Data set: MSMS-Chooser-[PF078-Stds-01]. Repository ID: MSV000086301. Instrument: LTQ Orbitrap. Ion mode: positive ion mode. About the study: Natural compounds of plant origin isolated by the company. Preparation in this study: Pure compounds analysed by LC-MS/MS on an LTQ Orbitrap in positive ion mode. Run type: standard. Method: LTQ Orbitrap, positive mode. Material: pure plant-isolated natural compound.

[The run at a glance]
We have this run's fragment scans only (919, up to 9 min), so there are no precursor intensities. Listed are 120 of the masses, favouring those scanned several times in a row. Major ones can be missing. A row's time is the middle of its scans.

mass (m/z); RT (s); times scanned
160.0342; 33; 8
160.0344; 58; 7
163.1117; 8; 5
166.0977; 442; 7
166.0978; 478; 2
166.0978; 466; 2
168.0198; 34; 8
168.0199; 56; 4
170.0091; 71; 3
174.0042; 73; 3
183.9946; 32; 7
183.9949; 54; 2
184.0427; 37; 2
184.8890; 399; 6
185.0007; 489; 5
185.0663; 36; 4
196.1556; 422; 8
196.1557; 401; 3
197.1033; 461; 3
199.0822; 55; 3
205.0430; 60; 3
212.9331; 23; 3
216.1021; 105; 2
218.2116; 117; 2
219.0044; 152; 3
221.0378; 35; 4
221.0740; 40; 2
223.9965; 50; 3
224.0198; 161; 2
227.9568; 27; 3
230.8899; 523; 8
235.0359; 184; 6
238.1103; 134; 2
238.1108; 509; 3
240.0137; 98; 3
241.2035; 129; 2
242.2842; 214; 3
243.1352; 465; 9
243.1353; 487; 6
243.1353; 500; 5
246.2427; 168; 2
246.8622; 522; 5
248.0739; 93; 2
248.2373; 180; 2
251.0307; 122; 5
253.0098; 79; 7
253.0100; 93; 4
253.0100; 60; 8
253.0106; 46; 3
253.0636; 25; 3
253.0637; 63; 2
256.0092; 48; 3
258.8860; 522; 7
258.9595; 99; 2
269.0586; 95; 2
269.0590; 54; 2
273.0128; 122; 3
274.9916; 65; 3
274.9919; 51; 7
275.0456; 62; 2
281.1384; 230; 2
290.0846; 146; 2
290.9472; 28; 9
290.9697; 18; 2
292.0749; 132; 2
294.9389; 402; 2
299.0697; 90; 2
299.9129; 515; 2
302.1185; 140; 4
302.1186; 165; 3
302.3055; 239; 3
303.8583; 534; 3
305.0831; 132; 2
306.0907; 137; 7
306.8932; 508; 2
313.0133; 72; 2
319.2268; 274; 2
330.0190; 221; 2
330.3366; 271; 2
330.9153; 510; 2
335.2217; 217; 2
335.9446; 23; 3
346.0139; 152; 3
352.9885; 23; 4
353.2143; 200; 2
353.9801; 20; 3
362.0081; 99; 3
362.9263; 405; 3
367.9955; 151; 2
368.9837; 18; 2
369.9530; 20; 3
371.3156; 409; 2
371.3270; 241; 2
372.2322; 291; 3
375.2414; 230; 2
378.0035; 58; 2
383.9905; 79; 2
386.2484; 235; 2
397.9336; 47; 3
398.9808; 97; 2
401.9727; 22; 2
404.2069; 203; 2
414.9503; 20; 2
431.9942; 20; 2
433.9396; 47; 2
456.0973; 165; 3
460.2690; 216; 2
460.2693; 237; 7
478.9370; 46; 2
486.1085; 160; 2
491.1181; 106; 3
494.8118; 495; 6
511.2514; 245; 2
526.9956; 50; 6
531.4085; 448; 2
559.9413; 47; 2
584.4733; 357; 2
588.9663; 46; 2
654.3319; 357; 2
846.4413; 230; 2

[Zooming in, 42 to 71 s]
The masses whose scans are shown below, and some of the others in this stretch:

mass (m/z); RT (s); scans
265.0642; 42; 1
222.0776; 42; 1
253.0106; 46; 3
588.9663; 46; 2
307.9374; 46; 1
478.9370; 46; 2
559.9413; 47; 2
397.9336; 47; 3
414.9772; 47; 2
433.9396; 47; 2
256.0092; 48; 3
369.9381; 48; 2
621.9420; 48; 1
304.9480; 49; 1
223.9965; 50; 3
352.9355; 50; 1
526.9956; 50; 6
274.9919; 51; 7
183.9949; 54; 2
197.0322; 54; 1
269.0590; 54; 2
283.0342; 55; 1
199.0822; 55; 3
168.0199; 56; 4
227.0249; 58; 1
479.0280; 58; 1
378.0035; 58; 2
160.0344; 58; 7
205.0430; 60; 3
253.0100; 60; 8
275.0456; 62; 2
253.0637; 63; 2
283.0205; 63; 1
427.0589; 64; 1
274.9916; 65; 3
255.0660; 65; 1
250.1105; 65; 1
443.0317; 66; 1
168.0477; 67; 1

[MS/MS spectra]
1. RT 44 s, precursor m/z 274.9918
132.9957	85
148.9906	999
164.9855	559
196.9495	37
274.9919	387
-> Ion formula C10H8N2NaO2S2+; adduct and structure open. Likely class: Pyridines and derivatives.
Fragment ions:
- 148.9906 = C5H4NNaOS+•
- 164.9855 = C5H4NNaO2S+•
- 274.9919 = precursor

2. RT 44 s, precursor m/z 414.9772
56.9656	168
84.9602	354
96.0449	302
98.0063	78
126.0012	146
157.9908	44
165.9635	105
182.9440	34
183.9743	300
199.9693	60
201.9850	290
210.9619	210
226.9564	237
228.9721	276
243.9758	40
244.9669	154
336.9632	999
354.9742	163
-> Reads as inorganic or metal-containing ion.

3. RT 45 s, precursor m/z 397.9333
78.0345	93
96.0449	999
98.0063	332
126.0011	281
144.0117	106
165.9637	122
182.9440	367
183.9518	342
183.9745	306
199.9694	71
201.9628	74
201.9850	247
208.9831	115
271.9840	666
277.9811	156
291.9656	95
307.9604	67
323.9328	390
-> Reads as inorganic or metal-containing ion.

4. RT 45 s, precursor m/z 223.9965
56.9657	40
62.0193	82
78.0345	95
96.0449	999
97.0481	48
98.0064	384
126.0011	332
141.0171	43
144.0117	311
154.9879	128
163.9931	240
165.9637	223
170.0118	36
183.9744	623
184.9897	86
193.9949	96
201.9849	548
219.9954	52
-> No annotation.

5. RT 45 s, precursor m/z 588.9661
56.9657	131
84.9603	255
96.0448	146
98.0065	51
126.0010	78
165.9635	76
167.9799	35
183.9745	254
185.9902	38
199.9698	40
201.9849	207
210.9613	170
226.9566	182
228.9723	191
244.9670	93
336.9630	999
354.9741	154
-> Reads as inorganic or metal-containing ion.

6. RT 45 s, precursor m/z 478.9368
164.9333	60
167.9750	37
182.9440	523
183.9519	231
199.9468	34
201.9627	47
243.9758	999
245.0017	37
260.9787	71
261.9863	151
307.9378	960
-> Reads as inorganic or metal-containing ion.

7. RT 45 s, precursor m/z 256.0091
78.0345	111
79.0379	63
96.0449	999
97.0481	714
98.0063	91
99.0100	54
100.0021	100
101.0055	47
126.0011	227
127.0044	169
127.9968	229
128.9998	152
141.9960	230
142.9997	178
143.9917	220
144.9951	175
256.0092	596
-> Small ions: 100.0021 C3H2NO3+.

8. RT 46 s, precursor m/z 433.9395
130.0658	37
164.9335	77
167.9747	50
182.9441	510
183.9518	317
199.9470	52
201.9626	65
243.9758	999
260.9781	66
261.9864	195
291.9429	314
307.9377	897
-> Reads as inorganic or metal-containing ion.

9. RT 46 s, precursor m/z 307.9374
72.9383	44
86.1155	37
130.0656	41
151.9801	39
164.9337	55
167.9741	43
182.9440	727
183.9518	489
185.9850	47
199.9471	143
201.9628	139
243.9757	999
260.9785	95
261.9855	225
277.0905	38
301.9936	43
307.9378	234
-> Reads as inorganic or metal-containing ion.

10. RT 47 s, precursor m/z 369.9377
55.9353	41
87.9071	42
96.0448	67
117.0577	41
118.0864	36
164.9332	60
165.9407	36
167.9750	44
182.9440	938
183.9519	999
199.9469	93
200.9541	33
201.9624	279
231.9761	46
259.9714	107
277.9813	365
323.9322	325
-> Reads as inorganic or metal-containing ion.

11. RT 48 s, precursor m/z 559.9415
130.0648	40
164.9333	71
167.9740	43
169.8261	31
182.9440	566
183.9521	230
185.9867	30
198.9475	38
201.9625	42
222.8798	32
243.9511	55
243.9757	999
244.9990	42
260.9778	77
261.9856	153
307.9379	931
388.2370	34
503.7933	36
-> Reads as inorganic or metal-containing ion.

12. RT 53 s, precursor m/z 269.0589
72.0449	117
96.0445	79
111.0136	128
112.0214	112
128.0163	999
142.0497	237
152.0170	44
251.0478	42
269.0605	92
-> Ion C11H13N2O4S+, likely [M+H]+ of C11H12N2O4S; structure open.
Fragment ions:
- 72.0449 = C3H6NO+
- 96.0445 = C5H6NO+
- 111.0136 = C5H5NS+•
- 112.0214 = C5H6NS+
- 128.0163 = C5H6NOS+
- 142.0497 = C6H8NO3+
- 152.0170 = C7H6NOS+
- 251.0478 = C11H11N2O3S+ (loss of H2O)
- 269.0605 = precursor

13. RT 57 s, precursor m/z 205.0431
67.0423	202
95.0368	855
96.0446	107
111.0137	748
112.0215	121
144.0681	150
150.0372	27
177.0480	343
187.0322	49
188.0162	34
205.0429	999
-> Ion C10H9N2OS+, likely [M+H]+ of C10H8N2OS; structure open.
Fragment ions:
- 95.0368 = C5H5NO+•
- 96.0446 = C5H6NO+
- 111.0137 = C5H5NS+•
- 112.0215 = C5H6NS+ (loss of C5H3NO)
- 144.0681 = C9H8N2+•
- 177.0480 = C9H9N2S+ (loss of CO)
- 187.0322 = C10H7N2S+ (loss of H2O)
- 205.0429 = precursor

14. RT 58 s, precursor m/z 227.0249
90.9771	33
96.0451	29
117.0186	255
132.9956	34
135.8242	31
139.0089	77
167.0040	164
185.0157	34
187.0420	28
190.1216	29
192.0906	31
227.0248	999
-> Appears at about the same time as scan 13, and together they fit one molecule, C10H8N2OS, as [M+H]+ there and [M+Na]+ here. So this ion is probably C10H8N2NaOS+.
Fragment ions:
- 96.0451 = C5H6NO+
- 117.0186 = C5H4NNaO+•
- 132.9956 = C5H4NNaS+•
- 139.0089 = C6H5NOS+•
- 227.0248 = precursor

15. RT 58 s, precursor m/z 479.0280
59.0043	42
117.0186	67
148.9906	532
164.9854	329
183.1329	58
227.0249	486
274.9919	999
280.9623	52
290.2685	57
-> Ranked ion formulas (unconfirmed): C15H17N2O12P2+, score 0.08.

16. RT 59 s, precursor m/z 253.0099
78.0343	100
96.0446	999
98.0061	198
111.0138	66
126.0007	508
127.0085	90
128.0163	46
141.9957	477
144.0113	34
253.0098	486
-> Best structure, with high confidence: Dipyrithione, [O-][n+]1ccccc1SSc1cccc[n+]1[O-] (C10H8N2O2S2, [M+H]+). Likely class: Pyridines and derivatives.
Fragment ions:
- 78.0343 = C5H4N+
- 96.0446 = C5H6NO+ from *c1cccc[n+]1[O-]
- 98.0061 = C4H4NS+
- 126.0007 = C5H4NOS+ from *Sc1cccc[n+]1[O-]
- 128.0163 = C5H6NOS+ from *Sc1cccc[n+]1[O-]
- 141.9957 = C5H4NO2S+
- 253.0098 = precursor
Chance of each structure for C10H8N2O2S2 [M+H]+:
- Dipyrithione, [O-][n+]1ccccc1SSc1cccc[n+]1[O-], p=91%
- something else, p=9%

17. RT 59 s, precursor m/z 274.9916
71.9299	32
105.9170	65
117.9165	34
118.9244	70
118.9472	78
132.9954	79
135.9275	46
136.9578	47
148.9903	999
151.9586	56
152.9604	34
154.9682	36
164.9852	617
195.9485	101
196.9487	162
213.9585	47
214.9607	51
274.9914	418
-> Ion formula C10H8N2NaO2S2+; adduct and structure open. Likely class: Pyridines and derivatives.
Fragment ions:
- 148.9903 = C5H4NNaOS+•
- 164.9852 = C5H4NNaO2S+•
- 195.9485 = C5H3NNaO2S2+ (loss of C5H5N)
- 274.9914 = precursor

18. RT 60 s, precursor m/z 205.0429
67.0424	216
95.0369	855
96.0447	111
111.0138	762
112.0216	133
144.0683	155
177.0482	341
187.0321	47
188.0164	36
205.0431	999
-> Ion C10H9N2OS+, likely [M+H]+ of C10H8N2OS; structure open.
Fragment ions:
- 95.0369 = C5H5NO+•
- 96.0447 = C5H6NO+
- 111.0138 = C5H5NS+•
- 112.0216 = C5H6NS+ (loss of C5H3NO)
- 144.0683 = C9H8N2+•
- 177.0482 = C9H9N2S+ (loss of CO)
- 187.0321 = C10H7N2S+ (loss of H2O)
- 188.0164 = C10H6NOS+ (loss of NH3)
- 205.0431 = precursor

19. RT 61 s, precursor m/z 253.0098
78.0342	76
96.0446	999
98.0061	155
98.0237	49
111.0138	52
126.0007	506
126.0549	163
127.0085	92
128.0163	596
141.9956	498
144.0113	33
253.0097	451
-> Ion C10H9N2O2S2+, likely [M+H]+ of C10H8N2O2S2; structure open. Likely class: Pyridines and derivatives.
Fragment ions:
- 78.0342 = C5H4N+
- 96.0446 = C5H6NO+
- 98.0061 = C4H4NS+
- 98.0237 = C4H4NO2+
- 126.0007 = C5H4NOS+
- 128.0163 = C5H6NOS+
- 141.9956 = C5H4NO2S+
- 253.0097 = precursor

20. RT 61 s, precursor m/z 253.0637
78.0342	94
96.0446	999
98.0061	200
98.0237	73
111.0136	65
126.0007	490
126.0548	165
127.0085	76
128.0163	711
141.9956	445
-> Formula C11H12N2O3S ([M+H]+), rings plus double bonds: 7. No structure assigned.
Fragment ions:
- 78.0342 = C5H4N+
- 96.0446 = C5H6NO+
- 98.0061 = C4H4NS+
- 98.0237 = C4H4NO2+
- 126.0007 = C5H4NOS+
- 126.0548 = C6H8NO2+
- 128.0163 = C5H6NOS+
- 141.9956 = C5H4NO2S+

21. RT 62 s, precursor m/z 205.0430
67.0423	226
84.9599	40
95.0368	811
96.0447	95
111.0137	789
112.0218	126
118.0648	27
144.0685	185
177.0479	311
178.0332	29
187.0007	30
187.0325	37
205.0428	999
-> Ion C10H9N2OS+, likely [M+H]+ of C10H8N2OS; structure open.
Fragment ions:
- 95.0368 = C5H5NO+•
- 96.0447 = C5H6NO+
- 111.0137 = C5H5NS+•
- 112.0218 = C5H6NS+ (loss of C5H3NO)
- 144.0685 = C9H8N2+•
- 177.0479 = C9H9N2S+ (loss of CO)
- 187.0325 = C10H7N2S+ (loss of H2O)
- 205.0428 = precursor

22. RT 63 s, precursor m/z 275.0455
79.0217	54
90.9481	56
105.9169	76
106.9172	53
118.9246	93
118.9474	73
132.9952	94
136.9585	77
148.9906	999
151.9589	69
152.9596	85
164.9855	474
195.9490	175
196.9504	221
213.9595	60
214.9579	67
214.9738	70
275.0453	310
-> Comes out with scan 20, and together they fit one molecule, C11H12N2O3S, as [M+H]+ there and [M+Na]+ here. From this scan alone: Reads as inorganic or metal-containing ion.

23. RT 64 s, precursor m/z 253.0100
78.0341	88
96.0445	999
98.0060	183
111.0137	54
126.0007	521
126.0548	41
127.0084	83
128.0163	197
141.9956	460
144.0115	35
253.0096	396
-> Level 3: C10H8N2O2S2 | [M+H]+ | Dipyrithione or isomer | [O-][n+]1ccccc1SSc1cccc[n+]1[O-]. Compound class: Organoheterocyclic compounds > Pyridines and derivatives.
Fragment ions:
- 78.0341 = C5H4N+
- 96.0445 = C5H6NO+
- 126.0007 = C5H4NOS+
- 141.9956 = C5H4NO2S+
- 253.0096 = precursor

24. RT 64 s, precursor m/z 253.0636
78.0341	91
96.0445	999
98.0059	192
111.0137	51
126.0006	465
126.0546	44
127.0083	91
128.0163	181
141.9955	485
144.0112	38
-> Formula C11H12N2O3S ([M+H]+), rings plus double bonds: 7. No structure assigned.
Fragment ions:
- 78.0341 = C5H4N+
- 96.0445 = C5H6NO+
- 98.0059 = C4H4NS+
- 126.0006 = C5H4NOS+
- 126.0546 = C6H8NO2+
- 128.0163 = C5H6NOS+
- 141.9955 = C5H4NO2S+

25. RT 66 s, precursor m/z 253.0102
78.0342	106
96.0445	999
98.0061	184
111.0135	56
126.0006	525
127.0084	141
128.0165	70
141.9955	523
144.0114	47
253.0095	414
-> Best structure, with high confidence: Dipyrithione, [O-][n+]1ccccc1SSc1cccc[n+]1[O-] (C10H8N2O2S2, [M+H]+). Likely class: Pyridines and derivatives.
Fragment ions:
- 78.0342 = C5H4N+
- 96.0445 = C5H6NO+ from *c1cccc[n+]1[O-]
- 98.0061 = C4H4NS+
- 126.0006 = C5H4NOS+ from *Sc1cccc[n+]1[O-]
- 127.0084 = C5H5NOS+•
- 128.0165 = C5H6NOS+ from *Sc1cccc[n+]1[O-]
- 141.9955 = C5H4NO2S+
- 144.0114 = C5H6NO2S+
- 253.0095 = precursor
Chance of each structure for C10H8N2O2S2 [M+H]+:
- Dipyrithione, [O-][n+]1ccccc1SSc1cccc[n+]1[O-], p=91%
- something else, p=9%

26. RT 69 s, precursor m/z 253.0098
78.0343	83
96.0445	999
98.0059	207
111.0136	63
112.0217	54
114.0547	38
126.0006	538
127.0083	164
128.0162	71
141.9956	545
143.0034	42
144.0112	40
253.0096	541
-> Best structure, with high confidence: Dipyrithione, [O-][n+]1ccccc1SSc1cccc[n+]1[O-] (C10H8N2O2S2, [M+H]+).
Fragment ions:
- 78.0343 = C5H4N+
- 96.0445 = C5H6NO+ from *c1cccc[n+]1[O-]
- 98.0059 = C4H4NS+
- 112.0217 = C5H6NS+
- 126.0006 = C5H4NOS+ from *Sc1cccc[n+]1[O-]
- 127.0083 = C5H5NOS+•
- 128.0162 = C5H6NOS+ from *Sc1cccc[n+]1[O-]
- 141.9956 = C5H4NO2S+
- 144.0112 = C5H6NO2S+
- 253.0096 = precursor
Chance of each structure for C10H8N2O2S2 [M+H]+:
- Dipyrithione, [O-][n+]1ccccc1SSc1cccc[n+]1[O-], p=91%
- something else, p=9%

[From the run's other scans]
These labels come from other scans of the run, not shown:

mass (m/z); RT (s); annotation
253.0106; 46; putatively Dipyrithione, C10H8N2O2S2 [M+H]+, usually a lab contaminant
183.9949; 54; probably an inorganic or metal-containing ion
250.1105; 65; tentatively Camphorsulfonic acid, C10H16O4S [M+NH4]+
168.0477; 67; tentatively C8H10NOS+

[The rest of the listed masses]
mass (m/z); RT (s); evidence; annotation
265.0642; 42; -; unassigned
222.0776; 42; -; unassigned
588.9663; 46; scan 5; probably an inorganic or metal-containing ion
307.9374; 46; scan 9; probably an inorganic or metal-containing ion
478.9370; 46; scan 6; probably an inorganic or metal-containing ion
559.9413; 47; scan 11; probably an inorganic or metal-containing ion
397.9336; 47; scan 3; probably an inorganic or metal-containing ion
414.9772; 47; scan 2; probably an inorganic or metal-containing ion
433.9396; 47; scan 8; probably an inorganic or metal-containing ion
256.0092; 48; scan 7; unassigned
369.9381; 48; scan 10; probably an inorganic or metal-containing ion
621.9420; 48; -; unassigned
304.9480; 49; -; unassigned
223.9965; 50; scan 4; unassigned
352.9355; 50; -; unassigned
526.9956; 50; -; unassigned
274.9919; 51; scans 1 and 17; C10H8N2NaO2S2+
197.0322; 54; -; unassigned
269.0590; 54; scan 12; probably C11H12N2O4S [M+H]+
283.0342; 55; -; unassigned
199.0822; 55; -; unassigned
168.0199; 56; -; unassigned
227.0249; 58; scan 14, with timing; probably [M+Na]+ of the molecule that gives 205.0430 (C10H8N2OS)
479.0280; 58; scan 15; unassigned
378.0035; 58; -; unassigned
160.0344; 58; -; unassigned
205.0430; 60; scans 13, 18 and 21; probably C10H8N2OS [M+H]+
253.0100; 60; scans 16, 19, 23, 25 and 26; Dipyrithione, C10H8N2O2S2 [M+H]+, usually a lab contaminant
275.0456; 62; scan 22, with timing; probably [M+Na]+ of the molecule that gives 253.0637 (C11H12N2O3S)
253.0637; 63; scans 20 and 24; probably C11H12N2O3S [M+H]+
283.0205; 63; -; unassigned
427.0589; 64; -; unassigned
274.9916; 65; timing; probably [M+Na]+ of the molecule that gives 253.0100 (Dipyrithione), usually a lab contaminant
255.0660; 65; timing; probably [M+Na]+ of the molecule that gives 250.1105 (tentatively Camphorsulfonic acid)
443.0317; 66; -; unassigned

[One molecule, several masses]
- At 60 s, 2 masses probably come from one molecule, C10H8N2OS: 205.0430 [M+H]+ and 227.0249 [M+Na]+.
- At 60 s, 2 masses probably come from one molecule, Dipyrithione (C10H8N2O2S2), usually a lab contaminant: 253.0100 [M+H]+ and 274.9916 [M+Na]+.
- At 63 s, 2 masses probably come from one molecule, C11H12N2O3S: 253.0637 [M+H]+ and 275.0456 [M+Na]+.
- At 65 s, 2 masses probably come from one molecule, tentatively Camphorsulfonic acid (C10H16O4S): 250.1105 [M+NH4]+ and 255.0660 [M+Na]+.